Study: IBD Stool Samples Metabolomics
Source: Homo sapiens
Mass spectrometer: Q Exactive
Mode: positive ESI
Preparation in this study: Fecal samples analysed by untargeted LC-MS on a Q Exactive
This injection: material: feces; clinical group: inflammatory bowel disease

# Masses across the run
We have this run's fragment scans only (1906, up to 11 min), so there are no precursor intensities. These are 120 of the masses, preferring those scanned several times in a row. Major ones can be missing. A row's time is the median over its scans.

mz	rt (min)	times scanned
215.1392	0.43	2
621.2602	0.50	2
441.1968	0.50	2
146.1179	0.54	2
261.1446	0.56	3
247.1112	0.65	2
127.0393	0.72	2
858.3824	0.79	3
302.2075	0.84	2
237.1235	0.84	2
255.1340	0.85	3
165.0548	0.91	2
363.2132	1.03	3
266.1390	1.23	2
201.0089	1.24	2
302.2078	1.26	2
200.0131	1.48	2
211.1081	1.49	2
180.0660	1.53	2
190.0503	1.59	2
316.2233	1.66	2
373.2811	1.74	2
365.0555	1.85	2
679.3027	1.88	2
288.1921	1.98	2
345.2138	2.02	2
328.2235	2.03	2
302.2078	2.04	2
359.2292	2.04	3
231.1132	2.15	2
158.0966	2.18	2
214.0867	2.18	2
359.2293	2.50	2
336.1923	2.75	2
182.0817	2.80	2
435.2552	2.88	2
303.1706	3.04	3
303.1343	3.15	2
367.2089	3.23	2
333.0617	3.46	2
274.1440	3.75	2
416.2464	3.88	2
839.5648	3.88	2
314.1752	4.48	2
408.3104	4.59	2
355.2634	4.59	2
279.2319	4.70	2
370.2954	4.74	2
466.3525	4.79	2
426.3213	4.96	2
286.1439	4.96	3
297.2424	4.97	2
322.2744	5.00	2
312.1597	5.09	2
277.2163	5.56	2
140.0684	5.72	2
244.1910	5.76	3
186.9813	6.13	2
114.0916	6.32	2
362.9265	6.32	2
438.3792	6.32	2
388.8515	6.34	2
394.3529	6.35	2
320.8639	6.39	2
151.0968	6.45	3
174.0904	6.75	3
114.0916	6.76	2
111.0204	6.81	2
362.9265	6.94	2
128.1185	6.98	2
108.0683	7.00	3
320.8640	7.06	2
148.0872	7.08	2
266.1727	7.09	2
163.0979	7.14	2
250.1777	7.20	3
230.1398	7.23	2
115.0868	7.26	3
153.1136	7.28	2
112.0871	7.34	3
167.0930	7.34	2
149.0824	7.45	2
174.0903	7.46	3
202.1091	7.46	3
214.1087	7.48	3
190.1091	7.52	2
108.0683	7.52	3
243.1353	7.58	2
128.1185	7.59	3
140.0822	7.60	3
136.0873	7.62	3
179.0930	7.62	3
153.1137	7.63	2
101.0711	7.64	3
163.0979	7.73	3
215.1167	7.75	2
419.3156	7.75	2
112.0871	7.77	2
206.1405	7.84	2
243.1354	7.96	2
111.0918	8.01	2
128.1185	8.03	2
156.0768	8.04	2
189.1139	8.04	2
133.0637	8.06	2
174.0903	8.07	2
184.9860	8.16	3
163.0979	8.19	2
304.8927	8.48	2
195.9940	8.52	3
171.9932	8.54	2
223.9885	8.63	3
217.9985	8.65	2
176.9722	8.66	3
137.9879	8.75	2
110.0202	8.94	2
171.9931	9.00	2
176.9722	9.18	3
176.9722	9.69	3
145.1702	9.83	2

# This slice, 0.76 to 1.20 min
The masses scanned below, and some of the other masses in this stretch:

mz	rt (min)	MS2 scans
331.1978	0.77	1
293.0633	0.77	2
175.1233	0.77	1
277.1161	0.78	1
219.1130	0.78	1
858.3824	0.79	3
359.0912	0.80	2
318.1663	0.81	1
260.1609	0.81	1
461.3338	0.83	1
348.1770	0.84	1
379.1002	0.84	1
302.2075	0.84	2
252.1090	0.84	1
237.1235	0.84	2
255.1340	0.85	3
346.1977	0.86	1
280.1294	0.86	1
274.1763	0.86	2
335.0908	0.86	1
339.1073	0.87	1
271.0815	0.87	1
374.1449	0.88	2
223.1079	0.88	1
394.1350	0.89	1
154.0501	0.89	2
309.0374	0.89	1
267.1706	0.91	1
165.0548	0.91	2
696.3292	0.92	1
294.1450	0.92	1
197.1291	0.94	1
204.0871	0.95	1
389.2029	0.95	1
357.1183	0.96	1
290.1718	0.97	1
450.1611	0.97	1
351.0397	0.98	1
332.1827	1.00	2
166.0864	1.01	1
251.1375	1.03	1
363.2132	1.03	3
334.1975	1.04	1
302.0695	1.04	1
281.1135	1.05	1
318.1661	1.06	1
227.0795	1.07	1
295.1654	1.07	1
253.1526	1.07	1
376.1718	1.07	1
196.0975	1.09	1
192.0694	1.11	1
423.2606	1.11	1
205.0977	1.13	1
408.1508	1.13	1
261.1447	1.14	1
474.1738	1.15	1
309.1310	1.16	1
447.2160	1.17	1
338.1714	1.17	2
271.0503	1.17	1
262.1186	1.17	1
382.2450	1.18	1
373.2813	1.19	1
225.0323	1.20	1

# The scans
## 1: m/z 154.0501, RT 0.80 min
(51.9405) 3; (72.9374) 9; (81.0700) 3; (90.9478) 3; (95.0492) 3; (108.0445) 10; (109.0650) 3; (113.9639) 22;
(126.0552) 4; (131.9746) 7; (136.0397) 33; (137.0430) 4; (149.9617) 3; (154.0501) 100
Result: C7H8NO3+; most likely C7H7NO3 as [M+H]+. No structure assigned. Likely class: Benzene and substituted derivatives.
Annotated peaks: 154.0501 = C7H8NO3+ precursor; 136.0397 = C7H6NO2+ (loss of H2O); 126.0552 = C6H8NO2+ (loss of CO); 108.0445 = C6H6NO+ (loss of CH2O2); 95.0492 = C6H7O+ (loss of CHNO2)
Candidates for C7H7NO3 [M+H]+, with the chance of each: 5-Aminosalicylic acid, Nc1ccc(O)c(C(=O)O)c1 0.32; Iso-maleimycin, O=C1NC(=O)C2=C1CC(O)C2 0.06; 2-Amino-5-hydroxybenzoic acid, Nc1ccc(O)cc1C(=O)O 0.06; 3-Hydroxyanthranilic acid, Nc1c(O)cccc1C(=O)O 0.06; other 0.50

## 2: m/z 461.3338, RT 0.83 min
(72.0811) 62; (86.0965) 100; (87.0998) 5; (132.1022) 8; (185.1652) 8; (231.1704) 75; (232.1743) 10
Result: Ion formula C22H45N4O6+; adduct and structure open. Likely class: Carboxylic acids and derivatives.
Annotated peaks: 231.1704 = C11H23N2O3+; 185.1652 = C10H21N2O+; 132.1022 = C6H14NO2+; 86.0965 = C5H12N+; 72.0811 = C4H10N+

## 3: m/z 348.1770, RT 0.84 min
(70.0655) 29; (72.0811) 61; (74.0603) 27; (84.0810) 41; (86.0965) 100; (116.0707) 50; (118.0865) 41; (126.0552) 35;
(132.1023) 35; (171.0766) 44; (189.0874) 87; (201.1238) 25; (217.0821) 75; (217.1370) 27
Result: C14H26N3O7+; most likely C14H25N3O7 as [M+H]+. No structure assigned.
Annotated peaks: 217.0821 = C8H13N2O5+; 201.1238 = C9H17N2O3+; 189.0874 = C7H13N2O4+; 171.0766 = C7H11N2O3+; 132.1023 = C6H14NO2+; 126.0552 = C6H8NO2+; 118.0865 = C5H12NO2+; 116.0707 = C5H10NO2+; 86.0965 = C5H12N+; 84.0810 = C5H10N+; 74.0603 = C3H8NO+; 72.0811 = C4H10N+; 70.0655 = C4H8N+

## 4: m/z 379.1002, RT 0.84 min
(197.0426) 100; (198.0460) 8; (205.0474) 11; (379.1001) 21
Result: C16H20NaO9+; most likely C16H20O9 as [M+Na]+. No structure assigned.
Annotated peaks: 379.1001 = C16H20NaO9+ precursor; 205.0474 = C9H10NaO4+; 197.0426 = C7H10NaO5+

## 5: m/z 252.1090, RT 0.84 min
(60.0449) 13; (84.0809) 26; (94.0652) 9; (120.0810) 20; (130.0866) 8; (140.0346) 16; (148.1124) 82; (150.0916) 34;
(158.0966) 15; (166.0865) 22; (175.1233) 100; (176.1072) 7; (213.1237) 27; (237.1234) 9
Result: By mass alone: 158.0966 C11H12N+, 150.0916 C9H12NO+, 148.1124 C10H14N+, 130.0866 C6H12NO2+, 120.0810 C8H10N+, 94.0652 C6H8N+, 84.0809 C5H10N+, 60.0449 C2H6NO+.

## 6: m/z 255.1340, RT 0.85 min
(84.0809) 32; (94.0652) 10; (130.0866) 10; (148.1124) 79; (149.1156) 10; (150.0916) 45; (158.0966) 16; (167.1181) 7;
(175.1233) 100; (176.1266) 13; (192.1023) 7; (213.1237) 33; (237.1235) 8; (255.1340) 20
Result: Ion formula C12H19N2O4+; adduct and structure open.
Annotated peaks: 255.1340 = C12H19N2O4+ precursor; 237.1235 = C12H17N2O3+ (loss of H2O); 213.1237 = C10H17N2O3+ (loss of C2H2O); 192.1023 = C11H14NO2+ (loss of CH5NO2); 175.1233 = C11H15N2+ (loss of CH4O4); 167.1181 = C9H15N2O+ (loss of C3H4O3); 158.0966 = C11H12N+; 150.0916 = C9H12NO+; 148.1124 = C10H14N+; 130.0866 = C6H12NO2+; 94.0652 = C6H8N+; 84.0809 = C5H10N+

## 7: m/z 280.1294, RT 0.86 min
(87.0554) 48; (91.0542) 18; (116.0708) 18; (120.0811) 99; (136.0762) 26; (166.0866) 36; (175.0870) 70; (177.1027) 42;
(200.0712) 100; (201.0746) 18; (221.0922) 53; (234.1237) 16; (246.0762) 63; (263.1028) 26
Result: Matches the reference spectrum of asparaginyl-phenylalanine. Formula C13H17N3O4, ion [M+H]+, structure NC(=O)CC(N)C(=O)NC(Cc1ccccc1)C(=O)O. A positional isomer or stereoisomer could give the same spectrum.
Annotated peaks: 263.1028 = C13H15N2O4+ (loss of NH3); 234.1237 = C12H16N3O2+ (loss of CH2O2); 221.0922 = C11H13N2O3+ (loss of C2H5NO); 200.0712 = C12H10NO2+; 177.1027 = C10H13N2O+; 175.0870 = C10H11N2O+; 166.0866 = C9H12NO2+; 120.0811 = C8H10N+ phenylalanine immonium; 91.0542 = C7H7+ benzyl/tropylium; 87.0554 = C3H7N2O+

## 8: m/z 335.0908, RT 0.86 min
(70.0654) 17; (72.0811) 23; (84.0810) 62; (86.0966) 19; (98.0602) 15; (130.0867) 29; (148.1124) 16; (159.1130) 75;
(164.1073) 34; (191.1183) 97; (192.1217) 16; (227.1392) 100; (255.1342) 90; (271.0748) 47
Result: C12H19N2O7S+; most likely C12H18N2O7S as [M+H]+. No structure assigned.
Annotated peaks: 271.0748 = C11H15N2O4S+ (loss of CH2O2 + H2O); 255.1342 = C12H19N2O4+ (loss of SO3); 227.1392 = C11H19N2O3+; 191.1183 = C11H15N2O+; 164.1073 = C10H14NO+; 159.1130 = C7H15N2O2+; 148.1124 = C10H14N+; 130.0867 = C6H12NO2+; 98.0602 = C5H8NO+; 86.0966 = C5H12N+; 84.0810 = C5H10N+; 72.0811 = C4H10N+; 70.0654 = C4H8N+

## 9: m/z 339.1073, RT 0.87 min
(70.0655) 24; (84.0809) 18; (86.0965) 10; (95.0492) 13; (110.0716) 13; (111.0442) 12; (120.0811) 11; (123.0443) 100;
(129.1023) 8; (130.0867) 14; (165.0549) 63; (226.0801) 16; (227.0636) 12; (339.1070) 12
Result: By mass alone: 130.0867 C6H12NO2+, 129.1023 C6H13N2O+, 123.0443 C7H7O2+, 120.0811 C8H10N+, 111.0442 C6H7O2+, 110.0716 C5H8N3+, 95.0492 C6H7O+, 86.0965 C5H12N+, 84.0809 C5H10N+, 70.0655 C4H8N+.

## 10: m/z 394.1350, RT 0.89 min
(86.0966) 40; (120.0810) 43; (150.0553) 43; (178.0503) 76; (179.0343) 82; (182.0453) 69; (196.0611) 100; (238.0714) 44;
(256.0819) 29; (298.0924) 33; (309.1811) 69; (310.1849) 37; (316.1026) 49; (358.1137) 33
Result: Ion formula C15H24NO11+; adduct and structure open.
Annotated peaks: 358.1137 = C15H20NO9+ (loss of 2 H2O); 316.1026 = C13H18NO8+ (loss of C2H6O3); 298.0924 = C13H16NO7+; 256.0819 = C11H14NO6+; 196.0611 = C9H10NO4+; 182.0453 = C8H8NO4+; 179.0343 = C9H7O4+; 178.0503 = C9H8NO3+; 150.0553 = C8H8NO2+; 120.0810 = C8H10N+; 86.0966 = C5H12N+

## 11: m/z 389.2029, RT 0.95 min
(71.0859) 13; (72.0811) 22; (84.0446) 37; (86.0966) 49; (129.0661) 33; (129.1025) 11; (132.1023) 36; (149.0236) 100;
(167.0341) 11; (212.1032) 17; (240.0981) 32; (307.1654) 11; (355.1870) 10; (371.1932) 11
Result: C16H29N4O7+; most likely C16H28N4O7 as [M+H]+. No structure assigned.
Annotated peaks: 371.1932 = C16H27N4O6+ (loss of H2O); 240.0981 = C10H14N3O4+; 212.1032 = C9H14N3O3+; 167.0341 = C8H7O4+; 149.0236 = C8H5O3+; 132.1023 = C6H14NO2+; 129.1025 = C6H13N2O+; 129.0661 = C5H9N2O2+; 86.0966 = C5H12N+; 84.0446 = C4H6NO+; 72.0811 = C4H10N+; 71.0859 = C5H11+

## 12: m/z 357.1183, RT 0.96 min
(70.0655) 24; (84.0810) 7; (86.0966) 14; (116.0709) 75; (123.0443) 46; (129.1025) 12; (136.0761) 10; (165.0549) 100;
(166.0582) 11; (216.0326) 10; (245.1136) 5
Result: By mass alone: 136.0761 C8H10NO+, 129.1025 C6H13N2O+, 123.0443 C7H7O2+, 116.0709 C5H10NO2+, 86.0966 C5H12N+, 84.0810 C5H10N+, 70.0655 C4H8N+.

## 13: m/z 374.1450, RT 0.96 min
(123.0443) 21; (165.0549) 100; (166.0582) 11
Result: Appears at about the same time as scan 4, and together they fit one molecule, C16H20O9, as [M+Na]+ there and [M+NH4]+ here. So this ion is probably C16H24NO9+.
Annotated peaks: 165.0549 = C9H9O3+; 123.0443 = C7H7O2+
Candidates for C16H20O9 [M+NH4]+, with the chance of each: O=C(CCc1ccc(O)c(O)c1)OC1CC(O)(C(=O)O)CC(O)C1O 0.10; other 0.90

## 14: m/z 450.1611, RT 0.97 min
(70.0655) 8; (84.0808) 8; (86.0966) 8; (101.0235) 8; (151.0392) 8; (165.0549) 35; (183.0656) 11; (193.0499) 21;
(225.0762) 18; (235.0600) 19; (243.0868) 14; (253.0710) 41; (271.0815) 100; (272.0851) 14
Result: Ion formula C18H28NO12+; adduct and structure open.
Annotated peaks: 271.0815 = C12H15O7+; 253.0710 = C12H13O6+; 243.0868 = C11H15O6+; 235.0600 = C12H11O5+; 225.0762 = C11H13O5+; 193.0499 = C10H9O4+; 183.0656 = C9H11O4+; 165.0549 = C9H9O3+; 151.0392 = C8H7O3+; 101.0235 = C4H5O3+

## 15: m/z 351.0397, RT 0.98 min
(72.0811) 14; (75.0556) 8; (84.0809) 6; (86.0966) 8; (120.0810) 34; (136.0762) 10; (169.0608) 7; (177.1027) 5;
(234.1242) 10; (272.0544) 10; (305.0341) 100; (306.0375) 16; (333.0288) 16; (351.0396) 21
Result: Losses from the precursor: H2O to 333.0288, CH2O2 to 305.0341. By mass alone: 169.0608 C7H9N2O3+, 136.0762 C8H10NO+, 120.0810 C8H10N+, 86.0966 C5H12N+, 84.0809 C5H10N+, 75.0556 C2H7N2O+, 72.0811 C4H10N+. Ranked ion formulas (unconfirmed): C13H11N4O6S+ 0.48.

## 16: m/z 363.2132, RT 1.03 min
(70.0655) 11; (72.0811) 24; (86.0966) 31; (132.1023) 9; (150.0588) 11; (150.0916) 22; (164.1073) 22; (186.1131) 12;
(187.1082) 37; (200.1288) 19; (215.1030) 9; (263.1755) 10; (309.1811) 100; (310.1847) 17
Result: C16H31N2O7+; most likely C16H30N2O7 as [M+H]+. No structure assigned.
Annotated peaks: 309.1811 = C16H25N2O4+ (loss of 3 H2O); 263.1755 = C15H23N2O2+; 215.1030 = C9H15N2O4+; 200.1288 = C10H18NO3+; 187.1082 = C8H15N2O3+; 186.1131 = C9H16NO3+; 164.1073 = C10H14NO+; 150.0916 = C9H12NO+; 132.1023 = C6H14NO2+; 86.0966 = C5H12N+; 72.0811 = C4H10N+; 70.0655 = C4H8N+

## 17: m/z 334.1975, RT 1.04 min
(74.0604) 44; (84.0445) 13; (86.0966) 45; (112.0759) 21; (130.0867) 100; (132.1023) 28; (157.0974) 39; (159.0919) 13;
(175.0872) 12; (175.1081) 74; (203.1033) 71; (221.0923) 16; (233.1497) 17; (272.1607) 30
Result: Tentatively Thr-Thr-Leu, CC(C)CC(NC(=O)C(NC(=O)C(N)C(C)O)C(C)O)C(=O)O or a related isomer (C14H27N3O6, [M+H]+).
Annotated peaks: 272.1607 = C12H22N3O4+ (loss of C2H6O2); 233.1497 = C10H21N2O4+; 221.0923 = C11H13N2O3+; 203.1033 = C8H15N2O4+; 175.1081 = C7H15N2O3+; 175.0872 = C10H11N2O+; 159.0919 = C10H11N2+; 157.0974 = C7H13N2O2+; 132.1023 = C6H14NO2+; 130.0867 = C6H12NO2+; 112.0759 = C6H10NO+; 86.0966 = C5H12N+; 84.0445 = C4H6NO+; 74.0604 = C3H8NO+
Candidates for C14H27N3O6 [M+H]+, with the chance of each: Thr-Thr-Leu, CC(C)CC(NC(=O)C(NC(=O)C(N)C(C)O)C(C)O)C(=O)O 0.19; Thr-Thr-Ile, CCC(C)C(NC(=O)C(NC(=O)C(N)C(C)O)C(C)O)C(=O)O 0.07; other 0.74

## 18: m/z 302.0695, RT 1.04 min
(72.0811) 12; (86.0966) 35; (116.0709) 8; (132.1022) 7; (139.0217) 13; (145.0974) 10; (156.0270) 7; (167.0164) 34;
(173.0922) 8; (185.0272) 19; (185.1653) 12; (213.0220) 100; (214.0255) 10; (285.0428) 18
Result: Ion formula C12H16NO6S+; adduct and structure open.
Annotated peaks: 285.0428 = C12H13O6S+ (loss of NH3); 213.0220 = C9H9O4S+ (loss of C3H7NO2); 185.0272 = C8H9O3S+; 167.0164 = C8H7O2S+; 139.0217 = C7H7OS+; 116.0709 = C5H10NO2+; 86.0966 = C5H12N+; 72.0811 = C4H10N+
Candidates for C12H15NO6S [M+H]+, with the chance of each: NC(CSc1cc(CCC(=O)O)cc(O)c1O)C(=O)O (in silico) 0.12; other 0.88

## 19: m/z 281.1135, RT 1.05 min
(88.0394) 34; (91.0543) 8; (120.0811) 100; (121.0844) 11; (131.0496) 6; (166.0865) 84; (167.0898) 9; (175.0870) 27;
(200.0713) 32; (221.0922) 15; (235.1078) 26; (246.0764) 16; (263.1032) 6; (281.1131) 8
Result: Asp-Phe, C13H16N2O5, [M+H]+, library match (level 2). SMILES NC(CC(=O)O)C(O)=NC(Cc1ccccc1)C(=O)O Regioisomers cannot be ruled out by MS2.
Annotated peaks: 281.1131 = C13H17N2O5+ precursor; 263.1032 = C13H15N2O4+ (loss of H2O); 246.0764 = C13H12NO4+ (loss of H2O + NH3); 235.1078 = C12H15N2O3+ (loss of CH2O2); 221.0922 = C11H13N2O3+ (loss of C2H4O2); 200.0713 = C12H10NO2+; 175.0870 = C10H11N2O+; 166.0865 = C9H12NO2+; 131.0496 = C9H7O+; 120.0811 = C8H10N+ phenylalanine immonium; 91.0543 = C7H7+ benzyl/tropylium; 88.0394 = C3H6NO2+

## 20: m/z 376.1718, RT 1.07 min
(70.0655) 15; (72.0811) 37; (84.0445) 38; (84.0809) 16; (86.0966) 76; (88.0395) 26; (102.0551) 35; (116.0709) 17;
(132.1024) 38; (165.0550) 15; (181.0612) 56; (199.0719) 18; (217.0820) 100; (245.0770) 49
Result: C15H26N3O8+; most likely C15H25N3O8 as [M+H]+. No structure assigned. Likely class: Polypeptides.
Annotated peaks: 245.0770 = C9H13N2O6+; 217.0820 = C8H13N2O5+; 199.0719 = C8H11N2O4+; 181.0612 = C8H9N2O3+; 165.0550 = C9H9O3+; 132.1024 = C6H14NO2+; 116.0709 = C5H10NO2+; 102.0551 = C4H8NO2+; 88.0395 = C3H6NO2+; 86.0966 = C5H12N+; 84.0809 = C5H10N+; 84.0445 = C4H6NO+; 72.0811 = C4H10N+; 70.0655 = C4H8N+
Candidates for C15H25N3O8 [M+H]+, with the chance of each: Asp-Glu-Leu, CC(C)CC(NC(=O)C(CCC(=O)O)NC(=O)C(N)CC(=O)O)C(=O)O 0.10; Asp-Glu-Ile, CCC(C)C(NC(=O)C(CCC(=O)O)NC(=O)C(N)CC(=O)O)C(=O)O 0.07; Glu-Asp-Ile, CCC(C)C(NC(=O)C(CC(=O)O)NC(=O)C(N)CCC(=O)O)C(=O)O 0.04; other 0.79

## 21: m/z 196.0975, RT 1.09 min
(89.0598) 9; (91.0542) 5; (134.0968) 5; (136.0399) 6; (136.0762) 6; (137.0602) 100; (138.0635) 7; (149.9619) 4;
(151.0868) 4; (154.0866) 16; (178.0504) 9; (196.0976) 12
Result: Level 3: C10H13NO3 | [M+H]+ | N-Acetyldopamine or isomer | CC(=O)NCCc1ccc(O)c(O)c1.
Annotated peaks: 196.0976 = C10H14NO3+ precursor; 154.0866 = C8H12NO2+ (loss of C2H2O); 137.0602 = C8H9O2+ (loss of C2H5NO); 91.0542 = C7H7+; 89.0598 = C4H9O2+

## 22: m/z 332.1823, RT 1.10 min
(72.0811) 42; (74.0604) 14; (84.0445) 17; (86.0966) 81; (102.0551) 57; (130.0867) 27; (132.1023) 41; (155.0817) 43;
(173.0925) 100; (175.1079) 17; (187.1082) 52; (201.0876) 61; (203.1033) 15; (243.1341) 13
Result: C14H26N3O6+; most likely C14H25N3O6 as [M+H]+. No structure assigned.
Annotated peaks: 243.1341 = C11H19N2O4+ (loss of C3H7NO2); 203.1033 = C8H15N2O4+; 201.0876 = C8H13N2O4+; 187.1082 = C8H15N2O3+; 175.1079 = C7H15N2O3+; 173.0925 = C7H13N2O3+; 155.0817 = C7H11N2O2+; 132.1023 = C6H14NO2+; 130.0867 = C6H12NO2+; 102.0551 = C4H8NO2+; 86.0966 = C5H12N+; 84.0445 = C4H6NO+; 74.0604 = C3H8NO+; 72.0811 = C4H10N+

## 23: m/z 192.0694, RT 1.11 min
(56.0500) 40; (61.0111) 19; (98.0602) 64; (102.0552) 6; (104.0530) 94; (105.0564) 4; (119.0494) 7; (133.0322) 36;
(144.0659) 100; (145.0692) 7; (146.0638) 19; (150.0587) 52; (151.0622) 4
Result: C7H13NO3S, seen as [M+H]+. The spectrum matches N-acetyl-dl-methionine, CSCCC(NC(C)=O)C(=O)O (MSI level 2). Ambiguous: CCCC(=O)NC(CS)C(=O)O fits too.
Annotated peaks: 150.0587 = C5H12NO2S+ (loss of C2H2O); 146.0638 = C6H12NOS+ (loss of CH2O2); 144.0659 = C6H10NO3+ (loss of CH4S); 133.0322 = C5H9O2S+ (loss of C2H5NO); 104.0530 = C4H10NS+ (loss of C3H4O3); 102.0552 = C4H8NO2+ (loss of C3H6OS); 98.0602 = C5H8NO+ (loss of C2H6O2S); 61.0111 = C2H5S+; 56.0500 = C3H6N+

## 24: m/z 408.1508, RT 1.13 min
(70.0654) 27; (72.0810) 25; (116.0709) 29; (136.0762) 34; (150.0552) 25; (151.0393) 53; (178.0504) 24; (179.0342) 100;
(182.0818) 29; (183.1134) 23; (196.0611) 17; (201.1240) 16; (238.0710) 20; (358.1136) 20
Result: C16H26NO11+; most likely C16H25NO11 as [M+H]+. No structure assigned. Likely class: Organooxygen compounds.
Annotated peaks: 358.1136 = C15H20NO9+; 196.0611 = C9H10NO4+; 182.0818 = C9H12NO3+; 179.0342 = C9H7O4+; 178.0504 = C9H8NO3+; 151.0393 = C8H7O3+; 150.0552 = C8H8NO2+; 136.0762 = C8H10NO+; 116.0709 = C5H10NO2+; 72.0810 = C4H10N+; 70.0654 = C4H8N+
Candidates for C16H25NO11 [M+H]+, with the chance of each: COC1(C(=O)O)CC(O)C(NC(C)=O)C(C(OC(C)=O)C(O)COC(C)=O)O1 (in silico) 0.06; COC1(C(=O)O)CC(OC(C)=O)C(NC(C)=O)C(C(O)C(O)COC(C)=O)O1 0.03; COC(COC(C)=O)C(OC(C)=O)C1OC(O)(C(=O)O)CC(O)C1NC(C)=O (in silico) 0.03; other 0.88

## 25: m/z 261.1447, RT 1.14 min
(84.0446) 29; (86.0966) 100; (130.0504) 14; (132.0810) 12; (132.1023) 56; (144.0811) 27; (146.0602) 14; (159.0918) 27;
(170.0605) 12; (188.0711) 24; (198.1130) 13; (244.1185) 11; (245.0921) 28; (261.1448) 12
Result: Tentatively gamma-Glutamylleucine, CC(C)CC(NC(=O)CCC(N)C(=O)O)C(=O)O or a related isomer (C11H20N2O5, [M+H]+).
Annotated peaks: 261.1448 = C11H21N2O5+ precursor; 244.1185 = C11H18NO5+ (loss of NH3); 198.1130 = C10H16NO3+ (loss of CH5NO2); 159.0918 = C10H11N2+; 146.0602 = C9H8NO+; 144.0811 = C10H10N+; 132.1023 = C6H14NO2+; 132.0810 = C9H10N+; 130.0504 = C5H8NO3+; 86.0966 = C5H12N+; 84.0446 = C4H6NO+

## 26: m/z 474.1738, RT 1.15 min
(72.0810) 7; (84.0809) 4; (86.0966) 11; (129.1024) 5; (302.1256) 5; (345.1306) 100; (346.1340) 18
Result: Tentatively Folinic acid, Nc1nc(=O)c2c([nH]1)NCC(CNc1ccc(C(=O)NC(CCC(=O)O)C(=O)O)cc1)N2C=O (C20H23N7O7, [M+H]+).
Annotated peaks: 345.1306 = C15H17N6O4+; 302.1256 = C14H16N5O3+; 129.1024 = C6H13N2O+; 86.0966 = C5H12N+; 84.0809 = C5H10N+; 72.0810 = C4H10N+
Candidates for C20H23N7O7 [M+H]+, with the chance of each: Folinic acid, Nc1nc(=O)c2c([nH]1)NCC(CNc1ccc(C(=O)NC(CCC(=O)O)C(=O)O)cc1)N2C=O 0.58; CN1C(=O)c2nc(N)nc(=O)n2CC1CNc1ccc(C(=O)NC(CCC(=O)O)C(=O)O)cc1 0.09; Nc1nc(O)c2c(n1)NC(CNc1ccc(C(=O)NC(CCC(=O)O)C(=O)O)cc1)CN2C=O 0.08; 10-Formyltetrahydrofolate, Nc1nc2c(c(=O)[nH]1)NC(CN(C=O)c1ccc(C(=O)NC(CCC(=O)O)C(=O)O)cc1)CN2 0.07; other 0.18

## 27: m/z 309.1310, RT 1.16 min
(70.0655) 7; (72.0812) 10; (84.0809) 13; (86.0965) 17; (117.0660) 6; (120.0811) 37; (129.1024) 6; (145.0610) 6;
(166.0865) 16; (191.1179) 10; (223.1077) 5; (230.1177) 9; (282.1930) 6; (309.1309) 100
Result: By mass alone: 145.0610 C5H9N2O3+, 129.1024 C6H13N2O+, 120.0811 C8H10N+, 117.0660 C4H9N2O2+, 86.0965 C5H12N+, 84.0809 C5H10N+, 72.0812 C4H10N+, 70.0655 C4H8N+. Ranked ion formulas (unconfirmed): C12H17N6O4+ 0.39.

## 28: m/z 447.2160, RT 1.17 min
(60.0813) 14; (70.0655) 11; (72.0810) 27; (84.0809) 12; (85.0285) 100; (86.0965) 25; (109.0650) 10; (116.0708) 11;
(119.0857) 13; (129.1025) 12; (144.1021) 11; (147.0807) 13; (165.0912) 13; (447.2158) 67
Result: Ranked ion formulas (unconfirmed): C20H35N2O7S+ 0.63. Top candidate: [M+H]+ of C20H34N2O7S. Under C20H35N2O7S+: peaks explained: 165.0912 C10H13O2+, 147.0807 C10H11O+, 144.1021 C7H14NO2+, 129.1025 C6H13N2O+, 119.0857 C9H11+, 116.0708 C5H10NO2+, 109.0650 C7H9O+, 86.0965 C5H12N+, 85.0285 C4H5O2+, 84.0809 C5H10N+, 72.0810 C4H10N+, 70.0655 C4H8N+, 60.0813 C3H10N+.

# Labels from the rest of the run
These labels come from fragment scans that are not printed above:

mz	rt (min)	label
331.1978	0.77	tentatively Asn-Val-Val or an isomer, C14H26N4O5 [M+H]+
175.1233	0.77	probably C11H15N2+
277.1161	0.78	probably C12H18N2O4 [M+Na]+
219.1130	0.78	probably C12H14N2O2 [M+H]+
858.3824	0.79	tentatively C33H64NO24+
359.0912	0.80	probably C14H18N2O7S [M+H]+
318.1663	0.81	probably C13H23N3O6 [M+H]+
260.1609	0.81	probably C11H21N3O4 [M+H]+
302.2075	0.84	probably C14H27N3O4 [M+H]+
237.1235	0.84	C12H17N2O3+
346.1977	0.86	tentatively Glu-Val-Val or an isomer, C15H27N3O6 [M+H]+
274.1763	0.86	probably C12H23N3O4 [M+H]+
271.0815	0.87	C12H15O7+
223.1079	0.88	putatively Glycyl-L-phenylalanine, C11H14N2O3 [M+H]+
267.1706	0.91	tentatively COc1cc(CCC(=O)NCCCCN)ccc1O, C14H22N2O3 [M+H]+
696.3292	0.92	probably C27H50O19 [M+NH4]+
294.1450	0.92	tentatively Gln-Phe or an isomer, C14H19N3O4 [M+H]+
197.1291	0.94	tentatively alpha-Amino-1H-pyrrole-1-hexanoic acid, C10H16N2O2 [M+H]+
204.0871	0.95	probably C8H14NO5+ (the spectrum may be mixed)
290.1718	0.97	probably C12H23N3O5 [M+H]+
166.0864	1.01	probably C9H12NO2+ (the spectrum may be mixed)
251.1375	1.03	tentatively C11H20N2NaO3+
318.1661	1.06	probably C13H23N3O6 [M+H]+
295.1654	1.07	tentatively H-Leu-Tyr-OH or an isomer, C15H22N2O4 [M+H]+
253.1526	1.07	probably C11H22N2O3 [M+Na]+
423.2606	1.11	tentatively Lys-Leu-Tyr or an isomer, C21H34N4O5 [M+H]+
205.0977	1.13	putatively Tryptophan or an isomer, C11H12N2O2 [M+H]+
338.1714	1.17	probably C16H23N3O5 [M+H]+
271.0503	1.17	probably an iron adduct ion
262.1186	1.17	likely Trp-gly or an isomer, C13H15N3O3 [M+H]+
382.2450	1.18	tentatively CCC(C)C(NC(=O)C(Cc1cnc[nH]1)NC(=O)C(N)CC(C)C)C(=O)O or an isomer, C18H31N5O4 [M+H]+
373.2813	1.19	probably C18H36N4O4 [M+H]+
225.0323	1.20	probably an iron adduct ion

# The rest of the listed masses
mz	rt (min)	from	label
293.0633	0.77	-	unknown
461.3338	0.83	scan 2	C22H45N4O6+
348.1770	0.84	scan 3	probably C14H25N3O7 [M+H]+
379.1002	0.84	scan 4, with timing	probably [M+Na]+ of the molecule that gives 374.1449 (C16H20O9)
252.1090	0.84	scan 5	unknown
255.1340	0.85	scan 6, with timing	probably [M+H]+ of the molecule that gives 277.1161 (C12H18N2O4)
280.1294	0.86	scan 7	putatively asparaginyl-phenylalanine, C13H17N3O4 [M+H]+
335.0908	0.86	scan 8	probably C12H18N2O7S [M+H]+
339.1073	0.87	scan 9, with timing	probably [M+H-H2O]+ of the molecule that gives 374.1449 (C16H20O9)
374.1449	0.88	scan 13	probably C16H20O9 [M+NH4]+
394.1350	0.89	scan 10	C15H24NO11+
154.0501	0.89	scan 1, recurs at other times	probably C7H7NO3 [M+H]+ (perhaps background, or a peak's tail)
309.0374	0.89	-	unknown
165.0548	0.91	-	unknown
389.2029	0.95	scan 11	probably C16H28N4O7 [M+H]+
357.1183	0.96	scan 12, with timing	probably [M+H]+ of the molecule that gives 374.1449 (C16H20O9)
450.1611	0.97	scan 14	C18H28NO12+
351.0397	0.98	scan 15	unknown
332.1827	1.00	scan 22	probably C14H25N3O6 [M+H]+
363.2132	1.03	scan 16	probably C16H30N2O7 [M+H]+
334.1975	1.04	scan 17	tentatively Thr-Thr-Leu or an isomer, C14H27N3O6 [M+H]+
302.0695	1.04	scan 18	C12H16NO6S+
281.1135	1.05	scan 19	putatively Asp-Phe, C13H16N2O5 [M+H]+
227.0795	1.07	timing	probably [M+Na]+ of the molecule that gives 205.0977 (putatively Tryptophan or an isomer)
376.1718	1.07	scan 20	probably C15H25N3O8 [M+H]+
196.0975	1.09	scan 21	tentatively N-Acetyldopamine or an isomer, C10H13NO3 [M+H]+
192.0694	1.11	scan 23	putatively N-acetyl-dl-methionine or an isomer, C7H13NO3S [M+H]+
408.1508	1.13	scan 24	probably C16H25NO11 [M+H]+
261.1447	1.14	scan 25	tentatively gamma-Glutamylleucine or an isomer, C11H20N2O5 [M+H]+
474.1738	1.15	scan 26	tentatively Folinic acid, C20H23N7O7 [M+H]+
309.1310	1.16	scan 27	unknown
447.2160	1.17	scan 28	unknown

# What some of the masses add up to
- At 0.78 min, 2 masses probably come from one molecule, C12H18N2O4: 277.1161 [M+Na]+ and 255.1340 [M+H]+.
- At 0.88 min, 4 masses probably come from one molecule, C16H20O9: 374.1449 [M+NH4]+, 357.1183 [M+H]+, 379.1002 [M+Na]+ and 339.1073 [M+H-H2O]+.
- At 1.13 min, 2 masses probably come from one molecule, putatively Tryptophan or an isomer (C11H12N2O2): 205.0977 [M+H]+ and 227.0795 [M+Na]+.